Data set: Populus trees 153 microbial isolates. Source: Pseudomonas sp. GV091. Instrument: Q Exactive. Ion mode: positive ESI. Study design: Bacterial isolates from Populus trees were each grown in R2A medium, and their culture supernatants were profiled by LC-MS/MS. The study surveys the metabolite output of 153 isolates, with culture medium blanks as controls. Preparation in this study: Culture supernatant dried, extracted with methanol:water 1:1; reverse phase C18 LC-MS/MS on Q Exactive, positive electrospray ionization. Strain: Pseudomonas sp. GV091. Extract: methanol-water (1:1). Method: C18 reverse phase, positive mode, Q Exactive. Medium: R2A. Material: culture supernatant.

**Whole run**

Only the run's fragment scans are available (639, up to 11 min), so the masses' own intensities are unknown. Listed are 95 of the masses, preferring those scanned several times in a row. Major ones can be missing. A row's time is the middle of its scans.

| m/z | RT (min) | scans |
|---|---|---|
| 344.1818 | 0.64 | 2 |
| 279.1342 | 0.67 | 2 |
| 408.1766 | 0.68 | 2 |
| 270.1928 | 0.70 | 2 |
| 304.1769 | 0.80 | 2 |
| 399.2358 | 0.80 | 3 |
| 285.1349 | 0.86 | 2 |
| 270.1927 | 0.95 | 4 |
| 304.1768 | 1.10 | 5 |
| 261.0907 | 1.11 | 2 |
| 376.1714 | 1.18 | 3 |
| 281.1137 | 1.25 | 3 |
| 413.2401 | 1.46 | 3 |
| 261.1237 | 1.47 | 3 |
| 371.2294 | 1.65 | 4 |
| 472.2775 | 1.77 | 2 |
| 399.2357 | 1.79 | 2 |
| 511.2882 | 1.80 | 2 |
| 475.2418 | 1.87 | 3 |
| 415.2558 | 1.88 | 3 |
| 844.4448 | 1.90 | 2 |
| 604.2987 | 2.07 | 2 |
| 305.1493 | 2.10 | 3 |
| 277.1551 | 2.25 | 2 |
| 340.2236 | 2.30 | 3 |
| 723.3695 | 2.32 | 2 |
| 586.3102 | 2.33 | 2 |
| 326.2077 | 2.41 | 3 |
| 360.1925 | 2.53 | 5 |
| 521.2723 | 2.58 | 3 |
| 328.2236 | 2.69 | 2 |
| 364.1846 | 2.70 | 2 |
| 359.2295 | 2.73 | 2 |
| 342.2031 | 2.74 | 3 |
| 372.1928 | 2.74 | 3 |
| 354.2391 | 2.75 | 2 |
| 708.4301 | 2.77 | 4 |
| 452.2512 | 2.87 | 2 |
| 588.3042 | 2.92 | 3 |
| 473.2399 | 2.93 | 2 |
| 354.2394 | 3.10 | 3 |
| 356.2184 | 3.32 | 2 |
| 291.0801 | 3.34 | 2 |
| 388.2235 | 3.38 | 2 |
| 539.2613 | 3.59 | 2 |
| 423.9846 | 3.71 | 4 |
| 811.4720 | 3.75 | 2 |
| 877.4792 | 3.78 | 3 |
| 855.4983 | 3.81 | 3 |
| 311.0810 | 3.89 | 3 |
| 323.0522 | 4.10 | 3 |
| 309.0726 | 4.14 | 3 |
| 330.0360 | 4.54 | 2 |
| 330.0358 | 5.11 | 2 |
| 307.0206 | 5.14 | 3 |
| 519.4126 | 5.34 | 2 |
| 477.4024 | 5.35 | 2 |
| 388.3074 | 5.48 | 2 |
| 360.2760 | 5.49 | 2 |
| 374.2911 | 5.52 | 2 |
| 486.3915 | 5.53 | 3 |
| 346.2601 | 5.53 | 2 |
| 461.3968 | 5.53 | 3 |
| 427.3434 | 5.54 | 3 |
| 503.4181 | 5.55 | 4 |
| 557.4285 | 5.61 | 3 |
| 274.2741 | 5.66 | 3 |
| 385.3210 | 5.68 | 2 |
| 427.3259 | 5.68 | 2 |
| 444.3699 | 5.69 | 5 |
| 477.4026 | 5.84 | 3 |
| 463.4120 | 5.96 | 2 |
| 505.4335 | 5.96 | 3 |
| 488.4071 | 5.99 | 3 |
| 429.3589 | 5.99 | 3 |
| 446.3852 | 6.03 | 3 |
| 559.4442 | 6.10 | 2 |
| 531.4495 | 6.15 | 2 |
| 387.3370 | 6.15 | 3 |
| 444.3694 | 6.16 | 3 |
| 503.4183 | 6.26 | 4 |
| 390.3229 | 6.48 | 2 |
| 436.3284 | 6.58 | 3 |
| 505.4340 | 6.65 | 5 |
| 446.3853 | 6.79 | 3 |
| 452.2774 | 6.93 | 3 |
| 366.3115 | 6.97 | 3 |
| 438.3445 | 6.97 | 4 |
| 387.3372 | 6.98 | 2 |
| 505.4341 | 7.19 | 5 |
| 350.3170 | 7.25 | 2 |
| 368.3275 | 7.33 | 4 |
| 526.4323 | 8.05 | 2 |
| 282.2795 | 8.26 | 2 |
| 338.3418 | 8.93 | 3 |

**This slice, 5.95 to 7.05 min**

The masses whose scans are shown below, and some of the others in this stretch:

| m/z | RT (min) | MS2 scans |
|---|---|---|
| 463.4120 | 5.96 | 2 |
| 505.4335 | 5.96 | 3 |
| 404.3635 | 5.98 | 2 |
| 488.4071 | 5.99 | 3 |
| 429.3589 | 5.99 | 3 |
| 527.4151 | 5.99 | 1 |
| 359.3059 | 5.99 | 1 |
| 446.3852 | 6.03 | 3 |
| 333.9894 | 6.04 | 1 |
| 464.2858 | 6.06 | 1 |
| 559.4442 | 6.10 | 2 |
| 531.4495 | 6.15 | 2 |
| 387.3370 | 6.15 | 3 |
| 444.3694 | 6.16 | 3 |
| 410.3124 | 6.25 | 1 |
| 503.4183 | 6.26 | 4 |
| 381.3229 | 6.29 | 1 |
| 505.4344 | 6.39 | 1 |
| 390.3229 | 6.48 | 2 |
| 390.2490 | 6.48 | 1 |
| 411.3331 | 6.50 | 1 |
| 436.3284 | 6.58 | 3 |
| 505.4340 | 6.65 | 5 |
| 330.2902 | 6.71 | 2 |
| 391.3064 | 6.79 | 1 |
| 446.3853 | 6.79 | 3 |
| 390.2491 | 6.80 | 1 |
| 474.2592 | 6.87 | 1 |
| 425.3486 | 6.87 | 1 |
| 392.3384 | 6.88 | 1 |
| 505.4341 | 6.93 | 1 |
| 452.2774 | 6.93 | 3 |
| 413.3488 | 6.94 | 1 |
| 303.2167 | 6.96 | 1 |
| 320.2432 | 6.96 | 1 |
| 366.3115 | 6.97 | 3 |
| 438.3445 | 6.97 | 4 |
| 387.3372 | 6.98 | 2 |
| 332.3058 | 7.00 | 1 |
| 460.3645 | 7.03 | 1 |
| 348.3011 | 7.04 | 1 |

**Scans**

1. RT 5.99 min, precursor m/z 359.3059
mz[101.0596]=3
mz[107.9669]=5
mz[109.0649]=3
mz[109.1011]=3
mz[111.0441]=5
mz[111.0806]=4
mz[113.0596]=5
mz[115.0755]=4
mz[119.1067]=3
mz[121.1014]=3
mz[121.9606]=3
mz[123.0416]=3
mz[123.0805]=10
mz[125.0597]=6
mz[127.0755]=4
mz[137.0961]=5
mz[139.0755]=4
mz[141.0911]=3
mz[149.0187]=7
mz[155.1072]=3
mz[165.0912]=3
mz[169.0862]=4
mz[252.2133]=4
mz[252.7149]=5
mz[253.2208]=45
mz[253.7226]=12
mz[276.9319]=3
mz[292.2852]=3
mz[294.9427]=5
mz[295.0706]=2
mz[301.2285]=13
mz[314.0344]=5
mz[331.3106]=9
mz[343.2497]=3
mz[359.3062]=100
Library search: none. No formula scored well. Mass differences fit CO to 331.3106. Low-mass fragments fit 155.1072 C9H15O2+, 141.0911 C8H13O2+, 137.0961 C9H13O+, 127.0755 C7H11O2+, 125.0597 C7H9O2+, 123.0805 C8H11O+, 121.1014 C9H13+, 119.1067 C6H15O2+, 115.0755 C6H11O2+, 113.0596 C6H9O2+, 111.0806 C7H11O+, 111.0441 C6H7O2+, 109.1011 C8H13+, 109.0649 C7H9O+, 101.0596 C5H9O2+.

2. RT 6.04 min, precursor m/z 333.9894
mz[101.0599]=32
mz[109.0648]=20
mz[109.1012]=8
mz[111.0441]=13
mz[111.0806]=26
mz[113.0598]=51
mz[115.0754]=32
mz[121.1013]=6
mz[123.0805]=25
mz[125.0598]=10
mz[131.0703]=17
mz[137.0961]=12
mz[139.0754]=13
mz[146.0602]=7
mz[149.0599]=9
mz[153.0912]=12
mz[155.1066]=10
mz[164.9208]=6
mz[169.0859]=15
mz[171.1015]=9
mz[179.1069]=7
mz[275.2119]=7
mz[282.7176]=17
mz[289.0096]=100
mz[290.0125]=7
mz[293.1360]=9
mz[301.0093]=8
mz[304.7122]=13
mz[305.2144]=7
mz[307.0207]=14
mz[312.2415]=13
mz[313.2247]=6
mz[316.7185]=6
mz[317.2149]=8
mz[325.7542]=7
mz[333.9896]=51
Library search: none. No formula scored well. Low-mass fragments fit 131.0703 C6H11O3+, 125.0598 C7H9O2+, 123.0805 C8H11O+, 121.1013 C9H13+, 115.0754 C6H11O2+, 113.0598 C6H9O2+, 111.0806 C7H11O+, 111.0441 C6H7O2+, 109.1012 C8H13+, 109.0648 C7H9O+, 101.0599 C5H9O2+.

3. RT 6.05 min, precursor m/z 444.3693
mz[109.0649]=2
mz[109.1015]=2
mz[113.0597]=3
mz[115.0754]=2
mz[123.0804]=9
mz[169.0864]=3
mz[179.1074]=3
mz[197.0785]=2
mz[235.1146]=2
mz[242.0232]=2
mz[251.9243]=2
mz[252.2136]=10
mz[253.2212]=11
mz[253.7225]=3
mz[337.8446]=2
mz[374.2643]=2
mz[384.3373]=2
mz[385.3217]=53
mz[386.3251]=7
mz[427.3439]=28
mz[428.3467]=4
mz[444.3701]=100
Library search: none. No formula scored well. Mass differences fit NH3 to 427.3439. Low-mass fragments fit 123.0804 C8H11O+, 113.0597 C6H9O2+.

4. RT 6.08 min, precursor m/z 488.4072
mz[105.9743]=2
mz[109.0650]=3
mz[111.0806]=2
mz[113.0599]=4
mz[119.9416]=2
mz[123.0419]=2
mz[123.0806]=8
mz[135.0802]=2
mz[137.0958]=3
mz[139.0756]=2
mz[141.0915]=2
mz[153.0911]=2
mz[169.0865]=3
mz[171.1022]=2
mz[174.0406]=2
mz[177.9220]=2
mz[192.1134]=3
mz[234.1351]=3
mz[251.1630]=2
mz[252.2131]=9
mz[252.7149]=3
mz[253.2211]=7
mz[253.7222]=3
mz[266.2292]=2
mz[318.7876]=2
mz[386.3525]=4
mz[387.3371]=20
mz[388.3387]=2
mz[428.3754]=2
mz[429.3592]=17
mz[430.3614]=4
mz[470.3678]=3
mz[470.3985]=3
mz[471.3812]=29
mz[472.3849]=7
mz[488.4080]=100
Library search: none. Ranked ion formulas (unconfirmed): C26H54N3O5+, score 0.47. Mass differences fit NH3 to 471.3812. Low-mass fragments fit 171.1022 C9H15O3+, 169.0865 C9H13O3+, 141.0915 C8H13O2+, 123.0806 C8H11O+, 113.0599 C6H9O2+, 111.0806 C7H11O+, 109.0650 C7H9O+.

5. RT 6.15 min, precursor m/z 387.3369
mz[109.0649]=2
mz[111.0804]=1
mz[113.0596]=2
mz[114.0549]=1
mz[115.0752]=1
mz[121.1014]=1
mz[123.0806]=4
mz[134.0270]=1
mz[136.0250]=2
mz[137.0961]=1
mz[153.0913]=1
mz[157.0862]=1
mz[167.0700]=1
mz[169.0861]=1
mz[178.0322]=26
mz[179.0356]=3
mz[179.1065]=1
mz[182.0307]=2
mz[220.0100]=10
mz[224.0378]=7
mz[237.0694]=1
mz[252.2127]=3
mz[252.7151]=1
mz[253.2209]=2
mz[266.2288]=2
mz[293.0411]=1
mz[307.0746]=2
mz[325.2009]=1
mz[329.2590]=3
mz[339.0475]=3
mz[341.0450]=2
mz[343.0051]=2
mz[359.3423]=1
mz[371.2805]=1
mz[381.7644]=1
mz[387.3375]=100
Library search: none. No formula scored well. Low-mass fragments fit 123.0806 C8H11O+, 121.1014 C9H13+, 115.0752 C6H11O2+, 113.0596 C6H9O2+, 111.0804 C7H11O+, 109.0649 C7H9O+.

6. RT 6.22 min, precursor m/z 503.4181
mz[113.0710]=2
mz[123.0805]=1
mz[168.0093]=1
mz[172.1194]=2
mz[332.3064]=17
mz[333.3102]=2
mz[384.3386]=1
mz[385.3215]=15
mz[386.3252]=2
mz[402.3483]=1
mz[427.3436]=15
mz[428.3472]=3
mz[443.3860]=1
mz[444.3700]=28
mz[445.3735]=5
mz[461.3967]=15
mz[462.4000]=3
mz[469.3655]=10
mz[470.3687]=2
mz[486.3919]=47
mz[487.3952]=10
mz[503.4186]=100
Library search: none. Ranked ion formulas (unconfirmed): C26H55N4O5+, score 0.84. If C26H55N4O5+: assigned product ions: 486.3919 C26H52N3O5+, 461.3967 C25H53N2O5+, 444.3700 C25H50NO5+, 385.3215 C25H41N2O+, 113.0710 C5H9N2O+. Mass differences fit NH3 to 486.3919.

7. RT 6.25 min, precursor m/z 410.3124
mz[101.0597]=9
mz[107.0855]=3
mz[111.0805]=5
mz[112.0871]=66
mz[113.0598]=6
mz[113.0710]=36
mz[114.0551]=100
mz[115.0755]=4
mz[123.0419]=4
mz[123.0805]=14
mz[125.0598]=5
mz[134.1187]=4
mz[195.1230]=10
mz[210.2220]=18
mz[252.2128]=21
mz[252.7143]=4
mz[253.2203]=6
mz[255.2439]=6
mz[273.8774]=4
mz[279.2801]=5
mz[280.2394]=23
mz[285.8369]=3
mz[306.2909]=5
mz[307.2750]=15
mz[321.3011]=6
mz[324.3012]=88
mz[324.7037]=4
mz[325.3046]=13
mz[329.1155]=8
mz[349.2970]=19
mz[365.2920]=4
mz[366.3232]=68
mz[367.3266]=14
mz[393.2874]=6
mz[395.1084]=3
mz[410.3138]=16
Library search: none. Ranked ion formulas (unconfirmed): C21H40N5O3+, score 0.80. Top candidate: [M+H]+ of C21H39N5O3. If C21H40N5O3+: fragment formulas: 393.2874 C21H37N4O3+, 366.3232 C20H40N5O+, 365.2920 C20H37N4O2+, 349.2970 C20H37N4O+, 324.3012 C19H38N3O+, 321.3011 C19H37N4+, 307.2750 C19H35N2O+, 306.2909 C19H36N3+, 280.2394 C16H30N3O+, 279.2801 C18H35N2+, 255.2439 C15H31N2O+, 210.2220 C14H28N+, 125.0598 C7H9O2+, 123.0805 C8H11O+, 114.0551 C5H8NO2+, 113.0710 C5H9N2O+, 113.0598 C6H9O2+, 112.0871 C5H10N3+, 111.0805 C7H11O+, 101.0597 C5H9O2+. Mass differences fit CO2 to 366.3232.

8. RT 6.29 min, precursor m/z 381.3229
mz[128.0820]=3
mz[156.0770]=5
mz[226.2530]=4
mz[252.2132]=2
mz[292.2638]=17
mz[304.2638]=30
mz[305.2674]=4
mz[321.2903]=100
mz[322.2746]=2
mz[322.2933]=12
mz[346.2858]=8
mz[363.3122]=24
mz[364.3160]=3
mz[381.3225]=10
Best ion formula, uncertain: C21H41N4O2+. (p = 0.87).
Peaks: 381.3225 = precursor | 363.3122 = C21H39N4O+ loss of H2O | 346.2858 = C21H36N3O+ loss of H2O + NH3 | 321.2903 = C20H37N2O+ loss of CH4N2O | 304.2638 = C20H34NO+ loss of CH7N3O | 292.2638 = C19H34NO+ loss of C2H7N3O | 156.0770 = C6H10N3O2+

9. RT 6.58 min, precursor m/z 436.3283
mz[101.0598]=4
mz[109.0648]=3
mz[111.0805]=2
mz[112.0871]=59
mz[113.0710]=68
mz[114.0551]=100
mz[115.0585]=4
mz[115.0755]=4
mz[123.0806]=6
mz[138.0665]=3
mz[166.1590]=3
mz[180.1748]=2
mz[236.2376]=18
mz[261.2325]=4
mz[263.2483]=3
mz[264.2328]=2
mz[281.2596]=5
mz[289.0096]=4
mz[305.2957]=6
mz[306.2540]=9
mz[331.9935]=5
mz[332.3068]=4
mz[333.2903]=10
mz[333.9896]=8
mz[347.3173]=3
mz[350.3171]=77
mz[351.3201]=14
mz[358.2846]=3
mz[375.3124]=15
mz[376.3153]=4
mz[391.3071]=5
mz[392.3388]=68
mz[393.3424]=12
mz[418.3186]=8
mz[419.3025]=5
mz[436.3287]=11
Best ion formula, uncertain: C23H42N5O3+. (p = 0.79).
Chance of each structure for C23H41N5O3 [M+H]+: NC(N)=NCC(=CC(=O)O)C(CCCCCCCCCCCCCO)NC1=NC=CC1, p=0.23 | none of these, p=0.77
Peaks: 436.3287 = precursor | 419.3025 = C23H39N4O3+ loss of NH3 | 418.3186 = C23H40N5O2+ loss of H2O | 392.3388 = C22H42N5O+ loss of CO2 | 391.3071 = C22H39N4O2+ loss of CH3NO | 375.3124 = C22H39N4O+ loss of CH3NO2 | 350.3171 = C21H40N3O+ loss of C2H2N2O2 | 333.2903 = C21H37N2O+ loss of C2H5N3O2 | 306.2540 = C18H32N3O+ loss of C5H10N2O2 | 305.2957 = C20H37N2+ loss of C3H5N3O3 | 281.2596 = C17H33N2O+ loss of C6H9N3O2 | 236.2376 = C16H30N+ | 123.0806 = C8H11O+ | 114.0551 = C5H8NO2+ | 113.0710 = C5H9N2O+ | 112.0871 = C5H10N3+ | 101.0598 = C5H9O2+

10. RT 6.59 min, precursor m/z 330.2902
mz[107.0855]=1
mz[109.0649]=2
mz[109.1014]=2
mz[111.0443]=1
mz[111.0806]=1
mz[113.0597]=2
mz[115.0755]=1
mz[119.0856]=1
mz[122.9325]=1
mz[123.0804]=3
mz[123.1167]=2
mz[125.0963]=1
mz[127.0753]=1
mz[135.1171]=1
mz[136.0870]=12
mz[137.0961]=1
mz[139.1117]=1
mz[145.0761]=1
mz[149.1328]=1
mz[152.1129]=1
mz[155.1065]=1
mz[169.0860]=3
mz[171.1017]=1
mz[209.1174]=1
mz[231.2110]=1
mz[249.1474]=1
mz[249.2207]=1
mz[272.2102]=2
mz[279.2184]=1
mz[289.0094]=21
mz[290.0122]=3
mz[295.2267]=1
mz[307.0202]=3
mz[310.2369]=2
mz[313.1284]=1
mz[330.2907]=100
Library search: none. No formula scored well. Low-mass fragments fit 149.1328 C11H17+, 136.0870 C7H10N3+, 125.0963 C8H13O+, 123.1167 C9H15+, 123.0804 C8H11O+, 115.0755 C6H11O2+, 113.0597 C6H9O2+, 111.0806 C7H11O+, 109.1014 C8H13+, 109.0649 C7H9O+.

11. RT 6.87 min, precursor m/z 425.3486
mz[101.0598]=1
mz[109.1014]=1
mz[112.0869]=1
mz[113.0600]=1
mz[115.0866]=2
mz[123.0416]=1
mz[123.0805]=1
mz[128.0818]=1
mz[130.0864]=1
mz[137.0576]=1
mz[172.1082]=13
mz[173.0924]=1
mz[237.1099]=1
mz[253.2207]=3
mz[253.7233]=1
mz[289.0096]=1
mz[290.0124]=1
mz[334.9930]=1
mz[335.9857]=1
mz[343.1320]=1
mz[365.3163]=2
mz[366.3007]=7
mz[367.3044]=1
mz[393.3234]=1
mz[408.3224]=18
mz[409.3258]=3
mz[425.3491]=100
Likely formula C23H44N4O3 ([M+H]+, ion C23H45N4O3+). (p = 0.87). Class: Carboxylic acids and derivatives.
Peaks: 425.3491 = precursor | 408.3224 = C23H42N3O3+ loss of NH3 | 393.3234 = C22H41N4O2+ loss of CH4O | 366.3007 = C22H40NO3+ loss of CH5N3 | 365.3163 = C22H41N2O2+ loss of CH4N2O | 173.0924 = C7H13N2O3+ | 172.1082 = C7H14N3O2+ | 130.0864 = C6H12NO2+ | 128.0818 = C5H10N3O+ | 123.0805 = C8H11O+ | 115.0866 = C5H11N2O+ | 101.0598 = C5H9O2+

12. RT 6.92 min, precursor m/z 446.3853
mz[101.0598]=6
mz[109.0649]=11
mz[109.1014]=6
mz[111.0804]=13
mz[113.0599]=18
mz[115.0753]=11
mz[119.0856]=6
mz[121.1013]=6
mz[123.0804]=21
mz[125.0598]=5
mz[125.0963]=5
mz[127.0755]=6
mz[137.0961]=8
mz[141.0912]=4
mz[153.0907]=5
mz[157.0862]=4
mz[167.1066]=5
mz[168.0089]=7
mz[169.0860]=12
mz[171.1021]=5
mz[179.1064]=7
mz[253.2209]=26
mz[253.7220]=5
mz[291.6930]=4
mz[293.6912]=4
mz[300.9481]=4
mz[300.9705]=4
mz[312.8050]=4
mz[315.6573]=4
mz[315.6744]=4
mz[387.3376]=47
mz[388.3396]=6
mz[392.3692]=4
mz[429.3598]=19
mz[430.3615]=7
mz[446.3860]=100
Best ion formula, uncertain: C26H48N5O+. (p = 0.53).
Peaks: 446.3860 = precursor | 429.3598 = C26H45N4O+ loss of NH3 | 387.3376 = C25H43N2O+ loss of CH5N3 | 179.1064 = C9H13N3O+• | 153.0907 = C7H11N3O+• | 137.0961 = C9H13O+ | 125.0963 = C8H13O+ | 123.0804 = C8H11O+ | 121.1013 = C9H13+ | 119.0856 = C9H11+ | 111.0804 = C7H11O+ | 109.1014 = C8H13+ | 109.0649 = C7H9O+

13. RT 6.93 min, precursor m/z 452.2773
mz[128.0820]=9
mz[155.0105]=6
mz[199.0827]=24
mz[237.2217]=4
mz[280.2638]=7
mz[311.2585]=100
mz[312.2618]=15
LPE 16:1, C21H42NO7P, [M+H]+; lysophosphatidylethanolamine by its class-specific fragments. Double-bond position and branching are not determined.
Peaks: 311.2585 = C19H35O3+ loss of C2H8NO4P | 280.2638 = C18H34NO+ loss of C3H9O6P | 237.2217 = C16H29O+ | 155.0105 = C3H8O5P+

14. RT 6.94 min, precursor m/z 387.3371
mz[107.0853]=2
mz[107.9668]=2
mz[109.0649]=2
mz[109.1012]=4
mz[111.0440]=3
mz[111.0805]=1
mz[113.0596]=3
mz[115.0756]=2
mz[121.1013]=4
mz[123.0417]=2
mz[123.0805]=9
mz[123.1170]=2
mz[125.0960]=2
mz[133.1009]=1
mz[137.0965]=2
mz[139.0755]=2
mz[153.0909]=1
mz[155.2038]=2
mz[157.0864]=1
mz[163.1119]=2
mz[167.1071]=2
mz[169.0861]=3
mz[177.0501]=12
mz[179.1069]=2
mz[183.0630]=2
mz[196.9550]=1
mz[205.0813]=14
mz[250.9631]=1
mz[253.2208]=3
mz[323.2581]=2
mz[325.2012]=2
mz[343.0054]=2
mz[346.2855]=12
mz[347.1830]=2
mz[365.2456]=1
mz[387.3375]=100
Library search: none. No formula scored well. Low-mass fragments fit 167.1071 C10H15O2+, 163.1119 C11H15O+, 157.0864 C8H13O3+, 137.0965 C9H13O+, 133.1009 C10H13+, 125.0960 C8H13O+, 123.1170 C9H15+, 123.0805 C8H11O+, 121.1013 C9H13+, 115.0756 C6H11O2+, 113.0596 C6H9O2+, 111.0805 C7H11O+, 111.0440 C6H7O2+, 109.1012 C8H13+, 109.0649 C7H9O+, 107.0853 C8H11+.

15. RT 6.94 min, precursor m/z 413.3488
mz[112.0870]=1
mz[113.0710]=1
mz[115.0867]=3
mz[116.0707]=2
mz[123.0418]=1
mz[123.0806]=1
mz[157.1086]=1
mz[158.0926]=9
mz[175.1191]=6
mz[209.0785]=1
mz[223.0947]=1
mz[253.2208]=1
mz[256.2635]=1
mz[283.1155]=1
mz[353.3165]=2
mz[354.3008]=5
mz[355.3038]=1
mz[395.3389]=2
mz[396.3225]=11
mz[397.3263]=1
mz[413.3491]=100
Likely formula C22H44N4O3 ([M+H]+, ion C22H45N4O3+). (p = 0.99). Class: Carboxylic acids and derivatives.
Chance of each structure for C22H44N4O3 [M+H]+: C16:0 N-Acyl Arginine, CCCCCCCCCCCCCCCC(=O)NC(CCCN=C(N)N)C(=O)O, p=0.16 | none of these, p=0.84
Peaks: 413.3491 = precursor | 396.3225 = C22H42N3O3+ loss of NH3 | 395.3389 = C22H43N4O2+ loss of H2O | 354.3008 = C21H40NO3+ loss of CH5N3 | 353.3165 = C21H41N2O2+ loss of CH4N2O | 256.2635 = C16H34NO+ loss of C6H11N3O2 | 175.1191 = C6H15N4O2+ | 158.0926 = C6H12N3O2+ | 157.1086 = C6H13N4O+ | 123.0806 = C8H11O+ | 116.0707 = C5H10NO2+ | 115.0867 = C5H11N2O+ | 113.0710 = C5H9N2O+ | 112.0870 = C5H10N3+

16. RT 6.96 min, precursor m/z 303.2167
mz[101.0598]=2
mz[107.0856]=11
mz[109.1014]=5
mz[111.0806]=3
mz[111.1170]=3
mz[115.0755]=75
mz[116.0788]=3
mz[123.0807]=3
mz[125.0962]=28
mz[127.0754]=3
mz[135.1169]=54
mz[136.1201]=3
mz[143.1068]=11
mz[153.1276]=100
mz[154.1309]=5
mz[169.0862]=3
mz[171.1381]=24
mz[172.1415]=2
Likely formula C16H30O5 ([M+H]+, ion C16H31O5+). (p = 0.99).
Chance of each structure for C16H30O5 [M+H]+: 3-(3-hydroxydecanoyloxy)hexanoic acid, CCCCCCCC(O)CC(=O)OC(CCC)CC(=O)O, p=0.13 | 3-(3-hydroxyhexanoyloxy)decanoic acid, CCCCCCCC(CC(=O)O)OC(=O)CC(O)CCC, p=0.05 | none of these, p=0.82
Peaks: 171.1381 = C10H19O2+ loss of C6H12O3 | 153.1276 = C10H17O+ loss of C6H14O4 | 143.1068 = C8H15O2+ loss of C8H16O3 | 135.1169 = C10H15+ | 125.0962 = C8H13O+ loss of C8H18O4 | 115.0755 = C6H11O2+ loss of C10H20O3 | 109.1014 = C8H13+ loss of C8H18O5 | 107.0856 = C8H11+

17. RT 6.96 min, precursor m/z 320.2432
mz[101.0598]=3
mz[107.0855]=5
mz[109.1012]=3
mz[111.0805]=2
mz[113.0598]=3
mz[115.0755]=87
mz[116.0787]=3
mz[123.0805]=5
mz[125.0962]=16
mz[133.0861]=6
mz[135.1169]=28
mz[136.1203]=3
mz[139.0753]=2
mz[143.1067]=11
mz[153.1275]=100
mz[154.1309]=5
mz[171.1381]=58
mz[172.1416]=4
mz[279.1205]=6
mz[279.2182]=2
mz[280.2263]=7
Comes out with scan 16, and the two masses fit one molecule, C16H30O5, as [M+H]+ there and [M+NH4]+ here. The ion is then C16H34NO5+.
Chance of each structure for C16H30O5 [M+NH4]+: 3-(3-hydroxydecanoyloxy)hexanoic acid, CCCCCCCC(O)CC(=O)OC(CCC)CC(=O)O, p=0.18 | 3-(3-hydroxyhexanoyloxy)decanoic acid, CCCCCCCC(CC(=O)O)OC(=O)CC(O)CCC, p=0.10 | CC(CCCCCCCC(=O)O)OC1CCC(O)C(C)O1 (in silico), p=0.03 | none of these, p=0.69
Peaks: 171.1381 = C10H19O2+ loss of C6H15NO3 | 153.1275 = C10H17O+ | 143.1067 = C8H15O2+ loss of C8H19NO3 | 135.1169 = C10H15+ | 133.0861 = C6H13O3+ loss of C10H21NO2 | 125.0962 = C8H13O+ | 123.0805 = C8H11O+ | 115.0755 = C6H11O2+ | 107.0855 = C8H11+

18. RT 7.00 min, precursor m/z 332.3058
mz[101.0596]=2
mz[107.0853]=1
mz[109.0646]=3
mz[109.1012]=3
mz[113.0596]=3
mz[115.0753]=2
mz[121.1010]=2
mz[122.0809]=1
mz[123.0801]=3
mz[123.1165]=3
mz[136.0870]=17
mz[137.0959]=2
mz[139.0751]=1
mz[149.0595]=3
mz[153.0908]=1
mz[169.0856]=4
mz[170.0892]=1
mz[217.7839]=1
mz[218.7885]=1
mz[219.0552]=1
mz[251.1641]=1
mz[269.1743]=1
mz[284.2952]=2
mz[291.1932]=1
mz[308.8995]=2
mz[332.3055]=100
Best ion formula, uncertain: C21H38N3+. Another ion of the same compound would help confirm this. (p = 0.60).
Peaks: 332.3055 = precursor | 136.0870 = C7H10N3+ loss of C14H28 | 123.1165 = C9H15+ | 123.0801 = C6H9N3+• | 121.1010 = C9H13+ | 109.1012 = C8H13+ | 107.0853 = C8H11+

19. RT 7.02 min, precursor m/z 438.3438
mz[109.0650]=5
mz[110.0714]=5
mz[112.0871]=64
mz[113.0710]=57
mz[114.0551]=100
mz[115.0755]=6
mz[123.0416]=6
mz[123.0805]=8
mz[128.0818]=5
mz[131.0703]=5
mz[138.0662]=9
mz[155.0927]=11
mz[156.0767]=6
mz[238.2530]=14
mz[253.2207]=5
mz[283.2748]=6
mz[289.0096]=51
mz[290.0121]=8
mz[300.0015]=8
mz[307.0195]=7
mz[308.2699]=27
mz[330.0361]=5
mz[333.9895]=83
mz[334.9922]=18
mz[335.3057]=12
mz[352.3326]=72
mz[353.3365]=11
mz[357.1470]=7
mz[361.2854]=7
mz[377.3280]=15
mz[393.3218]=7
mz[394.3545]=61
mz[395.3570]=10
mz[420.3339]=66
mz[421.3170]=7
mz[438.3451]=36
Best ion formula, uncertain: C23H44N5O3+. (p = 0.73).
Peaks: 438.3451 = precursor | 421.3170 = C23H41N4O3+ loss of NH3 | 420.3339 = C23H42N5O2+ loss of H2O | 394.3545 = C22H44N5O+ loss of CO2 | 393.3218 = C22H41N4O2+ loss of CH3NO | 377.3280 = C22H41N4O+ loss of CH3NO2 | 361.2854 = C22H37N2O2+ loss of CH7N3O | 352.3326 = C21H42N3O+ loss of C2H2N2O2 | 335.3057 = C21H39N2O+ loss of C2H5N3O2 | 308.2699 = C18H34N3O+ loss of C5H10N2O2 | 283.2748 = C17H35N2O+ loss of C6H9N3O2 | 238.2530 = C16H32N+ | 156.0767 = C6H10N3O2+ | 155.0927 = C6H11N4O+ | 138.0662 = C6H8N3O+ | 131.0703 = C6H11O3+ | 128.0818 = C5H10N3O+ | 123.0805 = C8H11O+ | 114.0551 = C5H8NO2+ | 113.0710 = C5H9N2O+ | 112.0871 = C5H10N3+ | 110.0714 = C5H8N3+ | 109.0650 = C7H9O+

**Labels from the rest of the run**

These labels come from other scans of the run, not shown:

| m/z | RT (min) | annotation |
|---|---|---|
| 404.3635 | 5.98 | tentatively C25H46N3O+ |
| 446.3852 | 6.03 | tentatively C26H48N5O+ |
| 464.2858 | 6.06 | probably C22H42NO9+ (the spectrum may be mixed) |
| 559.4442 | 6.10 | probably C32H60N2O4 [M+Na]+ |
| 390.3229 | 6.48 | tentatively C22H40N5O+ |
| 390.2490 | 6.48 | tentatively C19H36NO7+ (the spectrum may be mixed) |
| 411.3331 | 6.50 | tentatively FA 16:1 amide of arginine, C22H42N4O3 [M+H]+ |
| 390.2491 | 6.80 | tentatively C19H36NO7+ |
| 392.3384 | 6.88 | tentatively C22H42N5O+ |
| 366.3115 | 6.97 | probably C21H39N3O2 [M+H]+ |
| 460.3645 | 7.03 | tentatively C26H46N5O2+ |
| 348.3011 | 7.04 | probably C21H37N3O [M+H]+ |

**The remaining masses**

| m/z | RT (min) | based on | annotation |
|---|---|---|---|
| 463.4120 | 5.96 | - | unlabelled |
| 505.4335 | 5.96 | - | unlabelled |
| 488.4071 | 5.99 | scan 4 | unlabelled |
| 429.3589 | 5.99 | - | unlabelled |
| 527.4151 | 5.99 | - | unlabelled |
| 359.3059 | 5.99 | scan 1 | unlabelled |
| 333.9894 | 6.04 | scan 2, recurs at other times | unlabelled (perhaps background, or a peak's tail) |
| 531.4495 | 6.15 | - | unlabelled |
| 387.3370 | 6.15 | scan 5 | unlabelled |
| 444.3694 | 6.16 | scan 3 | unlabelled |
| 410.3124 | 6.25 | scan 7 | unlabelled |
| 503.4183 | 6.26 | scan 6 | unlabelled |
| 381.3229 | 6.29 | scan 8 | tentatively C21H41N4O2+ |
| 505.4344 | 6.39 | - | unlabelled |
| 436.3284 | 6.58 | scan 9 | tentatively C23H42N5O3+ |
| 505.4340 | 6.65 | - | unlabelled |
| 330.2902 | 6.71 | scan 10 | unlabelled |
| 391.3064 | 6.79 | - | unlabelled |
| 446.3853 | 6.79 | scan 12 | tentatively C26H48N5O+ |
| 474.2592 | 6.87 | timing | probably [M+Na]+ of the molecule that gives 452.2774 (LPE 16:1) |
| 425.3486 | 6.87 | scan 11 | probably C23H44N4O3 [M+H]+ |
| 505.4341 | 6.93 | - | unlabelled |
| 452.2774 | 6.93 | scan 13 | LPE 16:1, C21H42NO7P [M+H]+ |
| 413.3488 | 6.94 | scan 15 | probably C22H44N4O3 [M+H]+ |
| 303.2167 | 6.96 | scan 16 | probably C16H30O5 [M+H]+ |
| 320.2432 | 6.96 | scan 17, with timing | probably [M+NH4]+ of the molecule that gives 303.2167 (C16H30O5) |
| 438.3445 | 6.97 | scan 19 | tentatively C23H44N5O3+ |
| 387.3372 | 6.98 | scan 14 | unlabelled |
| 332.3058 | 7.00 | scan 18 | tentatively C21H38N3+ |

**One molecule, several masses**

- At 6.93 min, 2 masses probably come from one molecule, LPE 16:1 (C21H42NO7P): 452.2774 [M+H]+ and 474.2592 [M+Na]+.
- At 6.96 min, 2 masses probably come from one molecule, C16H30O5: 303.2167 [M+H]+ and 320.2432 [M+NH4]+.